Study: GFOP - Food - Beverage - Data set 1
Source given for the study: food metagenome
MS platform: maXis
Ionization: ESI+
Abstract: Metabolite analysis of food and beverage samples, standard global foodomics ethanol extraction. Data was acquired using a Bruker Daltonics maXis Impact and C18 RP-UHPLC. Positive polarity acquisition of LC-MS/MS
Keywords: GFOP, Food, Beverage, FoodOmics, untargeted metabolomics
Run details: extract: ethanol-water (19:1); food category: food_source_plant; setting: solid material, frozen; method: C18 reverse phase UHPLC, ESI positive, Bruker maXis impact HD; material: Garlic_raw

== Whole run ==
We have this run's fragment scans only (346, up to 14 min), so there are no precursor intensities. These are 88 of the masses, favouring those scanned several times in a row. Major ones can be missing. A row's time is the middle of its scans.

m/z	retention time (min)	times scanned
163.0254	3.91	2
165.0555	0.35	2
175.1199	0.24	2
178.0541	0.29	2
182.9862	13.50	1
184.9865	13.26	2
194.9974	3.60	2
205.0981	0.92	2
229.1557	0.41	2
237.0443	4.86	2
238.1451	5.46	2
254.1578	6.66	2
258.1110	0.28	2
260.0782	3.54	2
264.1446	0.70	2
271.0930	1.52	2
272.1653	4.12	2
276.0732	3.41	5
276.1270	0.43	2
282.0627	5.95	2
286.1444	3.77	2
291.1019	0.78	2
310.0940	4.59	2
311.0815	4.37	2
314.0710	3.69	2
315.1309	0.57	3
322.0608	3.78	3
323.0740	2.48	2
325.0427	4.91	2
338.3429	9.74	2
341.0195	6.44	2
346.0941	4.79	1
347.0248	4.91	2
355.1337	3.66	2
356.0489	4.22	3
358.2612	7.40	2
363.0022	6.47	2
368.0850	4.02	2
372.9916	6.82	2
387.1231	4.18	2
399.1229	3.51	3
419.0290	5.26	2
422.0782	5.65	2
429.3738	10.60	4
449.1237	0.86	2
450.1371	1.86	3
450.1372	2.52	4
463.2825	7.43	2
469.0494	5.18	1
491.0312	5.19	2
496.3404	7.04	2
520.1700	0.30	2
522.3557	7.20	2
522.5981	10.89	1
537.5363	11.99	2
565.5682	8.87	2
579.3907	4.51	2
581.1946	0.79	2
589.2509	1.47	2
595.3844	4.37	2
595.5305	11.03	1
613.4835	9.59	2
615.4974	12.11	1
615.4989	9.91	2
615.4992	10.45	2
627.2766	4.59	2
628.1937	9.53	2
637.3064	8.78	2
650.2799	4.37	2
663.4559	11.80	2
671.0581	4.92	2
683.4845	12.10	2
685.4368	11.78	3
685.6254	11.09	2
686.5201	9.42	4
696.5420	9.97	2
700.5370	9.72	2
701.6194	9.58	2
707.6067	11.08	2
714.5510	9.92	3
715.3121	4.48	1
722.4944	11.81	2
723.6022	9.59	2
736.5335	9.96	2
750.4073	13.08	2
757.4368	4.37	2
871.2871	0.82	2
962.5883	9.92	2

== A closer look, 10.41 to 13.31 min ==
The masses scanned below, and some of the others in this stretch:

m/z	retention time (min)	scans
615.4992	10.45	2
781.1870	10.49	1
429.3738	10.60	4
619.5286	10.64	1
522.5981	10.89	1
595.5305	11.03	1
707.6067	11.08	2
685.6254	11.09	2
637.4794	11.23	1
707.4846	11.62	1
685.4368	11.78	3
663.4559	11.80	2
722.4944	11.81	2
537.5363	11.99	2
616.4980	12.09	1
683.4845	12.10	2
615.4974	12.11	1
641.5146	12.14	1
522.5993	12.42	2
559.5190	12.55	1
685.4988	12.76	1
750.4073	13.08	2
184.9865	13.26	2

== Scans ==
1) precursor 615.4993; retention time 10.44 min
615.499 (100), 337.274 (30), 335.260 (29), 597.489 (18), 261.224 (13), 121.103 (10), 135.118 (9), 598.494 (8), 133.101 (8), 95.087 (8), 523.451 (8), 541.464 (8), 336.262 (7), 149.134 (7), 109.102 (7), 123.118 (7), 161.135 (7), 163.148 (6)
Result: Tentative composition C39H67O5+.
Peak assignments: 615.499 = C39H67O5+ (precursor) | 597.489 = C39H65O4+ | 541.464 = C36H61O3+ | 523.451 = C36H59O2+ | 337.274 = C21H37O3+ | 335.260 = C21H35O3+ | 261.224 = C18H29O+ | 163.148 = C12H19+ | 149.134 = C11H17+ | 135.118 = C10H15+ | 133.101 = C10H13+ | 123.118 = C9H15+ | 109.102 = C8H13+ | 95.087 = C7H11+

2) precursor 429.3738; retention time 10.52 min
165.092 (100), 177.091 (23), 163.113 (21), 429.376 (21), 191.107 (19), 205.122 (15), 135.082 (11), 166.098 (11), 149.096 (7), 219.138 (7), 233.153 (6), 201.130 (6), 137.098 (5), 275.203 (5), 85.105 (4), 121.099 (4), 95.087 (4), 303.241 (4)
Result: Composition C29H49O2+; not identified further. Likely class: Prenol lipids.
Ranked candidates: Cc1c(C)c2c(c(C)c1O)C=CC(C)(CCCC(C)CCCC(C)CCCC(C)C)O2 as [M+H]+: 0.12 | Tocopherylquinone, CC1=C(C)C(=O)C(CCC(C)(O)CCCC(C)CCCC(C)CCCC(C)C)=C(C)C1=O as [M+H-H2O]+: 0.09 | Cc1c(C)c2c(c(C)c1O)CCC(C)(CCCC(C)CCCC(C)CCCC(C)(C)O)O2 as [M+H-H2O]+: 0.04 | 13-hydroxy-alpha-tocopherol, Cc1c(C)c2c(c(C)c1O)CCC(C)(CCCC(C)CCCC(C)CCCC(C)CO)O2 as [M+H-H2O]+: 0.03 | none of these: 0.72
Peak assignments: 429.376 = C29H49O2+ (precursor) | 275.203 = C18H27O2+ | 233.153 = C15H21O2+ | 219.138 = C14H19O2+ | 191.107 = C12H15O2+ | 177.091 = C11H13O2+ | 165.092 = C10H13O2+ | 163.113 = C11H15O+ | 137.098 = C9H13O+ | 135.082 = C9H11O+

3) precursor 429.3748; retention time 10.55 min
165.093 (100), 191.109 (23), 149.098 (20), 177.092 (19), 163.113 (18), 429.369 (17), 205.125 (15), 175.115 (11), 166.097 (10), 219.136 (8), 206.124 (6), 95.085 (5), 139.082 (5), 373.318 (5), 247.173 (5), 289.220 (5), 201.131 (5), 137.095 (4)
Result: Composition C29H49O2+; not identified further. Likely class: Prenol lipids. This scan alone may not settle the call.
Peak assignments: 205.125 = C13H17O2+ | 191.109 = C12H15O2+ | 177.092 = C11H13O2+ | 165.093 = C10H13O2+ | 163.113 = C11H15O+ | 95.085 = C7H11+

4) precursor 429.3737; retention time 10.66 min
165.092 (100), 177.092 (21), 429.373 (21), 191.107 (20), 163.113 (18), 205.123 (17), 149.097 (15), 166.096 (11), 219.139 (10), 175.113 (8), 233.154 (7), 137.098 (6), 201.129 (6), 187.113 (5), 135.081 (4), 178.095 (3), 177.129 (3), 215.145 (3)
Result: Composition C29H49O2+; not identified further.
Peak assignments: 429.373 = C29H49O2+ (precursor) | 233.154 = C15H21O2+ | 219.139 = C14H19O2+ | 205.123 = C13H17O2+ | 201.129 = C14H17O+ | 191.107 = C12H15O2+ | 187.113 = C13H15O+ | 177.092 = C11H13O2+ | 175.113 = C12H15O+ | 165.092 = C10H13O2+ | 163.113 = C11H15O+ | 149.097 = C10H13O+ | 137.098 = C9H13O+

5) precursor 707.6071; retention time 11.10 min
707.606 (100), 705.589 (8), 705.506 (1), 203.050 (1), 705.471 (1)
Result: Tentative composition C44H84ClN2S+. This scan alone may not settle the call.

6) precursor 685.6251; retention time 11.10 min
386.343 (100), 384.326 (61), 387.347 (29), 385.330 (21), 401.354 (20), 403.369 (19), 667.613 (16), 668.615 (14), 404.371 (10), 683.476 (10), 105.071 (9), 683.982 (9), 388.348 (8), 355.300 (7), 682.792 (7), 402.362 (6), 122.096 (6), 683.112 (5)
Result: Tentative composition C44H81N2O3+.
Ranked candidates for C44H80N2O3 [M+H]+: CCCCCCCCCCCCCCCCCC(=O)NCc1cccc(CNC(=O)CCCCCCCCCCC(O)CCCCCC)c1: 0.26 | none of these: 0.74
Peak assignments: 667.613 = C44H79N2O2+ | 403.369 = C26H47N2O+ | 401.354 = C26H45N2O+ | 386.343 = C26H44NO+ | 384.326 = C26H42NO+ | 122.096 = C8H12N+ | 105.071 = C8H9+

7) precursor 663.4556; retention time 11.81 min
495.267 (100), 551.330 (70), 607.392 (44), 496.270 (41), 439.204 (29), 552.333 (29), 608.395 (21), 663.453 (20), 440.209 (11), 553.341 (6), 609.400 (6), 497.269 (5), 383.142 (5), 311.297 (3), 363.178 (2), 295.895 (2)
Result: Neutral formula C42H63O4P ([M+H]+); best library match Tris(2,4-di-tert-butylphenyl)phosphate, SMILES CC(C)(C)c1ccc(OP(=O)(Oc2ccc(C(C)(C)C)cc2C(C)(C)C)Oc2ccc(C(C)(C)C)cc2C(C)(C)C)c(C(C)(C)C)c1. Class: Organic phosphoric acids and derivatives.
Peak assignments: 663.453 = C42H64O4P+ (precursor) | 607.392 = C38H56O4P+ | 551.330 = C34H48O4P+ | 495.267 = C30H40O4P+ | 439.204 = C26H32O4P+ | 383.142 = C22H24O4P+

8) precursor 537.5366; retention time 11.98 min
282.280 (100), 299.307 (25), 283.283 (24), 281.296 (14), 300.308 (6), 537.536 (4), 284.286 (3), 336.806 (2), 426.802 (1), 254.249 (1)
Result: [M+H]+ of C34H68N2O2; a weak lead is N-[2-(hexadecanoylamino)ethyl]hexadecanamide, CCCCCCCCCCCCCCCC(=O)NCCNC(=O)CCCCCCCCCCCCCCC or something close to it. Likely class: Fatty Acyls.
Peak assignments: 537.536 = C34H69N2O2+ (precursor) | 299.307 = C18H39N2O+ | 282.280 = C18H36NO+ | 281.296 = C18H37N2+

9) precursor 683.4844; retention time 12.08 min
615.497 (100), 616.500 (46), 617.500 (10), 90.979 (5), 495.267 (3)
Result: Tentative composition C40H68NaO7+. This ion alone may not settle the call.
Peak assignments: 90.979 = C3NaO2+

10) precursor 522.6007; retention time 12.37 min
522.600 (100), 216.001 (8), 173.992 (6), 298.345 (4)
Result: Tentative composition C36H76N+. This scan alone may not settle the call.

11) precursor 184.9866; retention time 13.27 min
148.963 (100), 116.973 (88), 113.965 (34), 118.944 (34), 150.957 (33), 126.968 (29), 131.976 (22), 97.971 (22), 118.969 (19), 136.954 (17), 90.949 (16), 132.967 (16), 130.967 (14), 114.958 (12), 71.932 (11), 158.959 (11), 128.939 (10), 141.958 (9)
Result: Likely inorganic or metal-containing ion.

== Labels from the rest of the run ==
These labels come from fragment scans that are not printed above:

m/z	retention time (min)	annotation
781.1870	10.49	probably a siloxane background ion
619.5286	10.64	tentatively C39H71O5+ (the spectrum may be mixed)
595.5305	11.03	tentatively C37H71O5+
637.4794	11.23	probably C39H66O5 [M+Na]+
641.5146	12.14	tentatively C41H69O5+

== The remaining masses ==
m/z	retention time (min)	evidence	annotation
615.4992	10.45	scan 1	tentatively C39H67O5+
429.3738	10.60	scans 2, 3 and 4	C29H49O2+
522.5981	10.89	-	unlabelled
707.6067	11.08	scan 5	tentatively C44H84ClN2S+
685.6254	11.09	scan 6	tentatively C44H81N2O3+
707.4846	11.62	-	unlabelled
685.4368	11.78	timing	probably [M+Na]+ of the molecule that gives 663.4559 (putatively Tris(2,4-di-tert-butylphenyl)phosphate), usually a lab contaminant
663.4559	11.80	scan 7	putatively Tris(2,4-di-tert-butylphenyl)phosphate, C42H63O4P [M+H]+, usually a lab contaminant
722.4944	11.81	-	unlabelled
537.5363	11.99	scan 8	tentatively N-[2-(hexadecanoylamino)ethyl]hexadecanamide or an isomer, C34H68N2O2 [M+H]+, usually a lab contaminant
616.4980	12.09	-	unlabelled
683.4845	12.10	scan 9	tentatively C40H68NaO7+
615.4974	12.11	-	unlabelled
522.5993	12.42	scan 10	tentatively C36H76N+
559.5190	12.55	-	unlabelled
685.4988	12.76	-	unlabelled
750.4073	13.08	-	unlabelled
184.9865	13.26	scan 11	probably an inorganic or metal-containing ion

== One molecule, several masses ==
- At 11.80 min, 2 masses probably come from one molecule, putatively Tris(2,4-di-tert-butylphenyl)phosphate (C42H63O4P), usually a lab contaminant: 663.4559 [M+H]+ and 685.4368 [M+Na]+.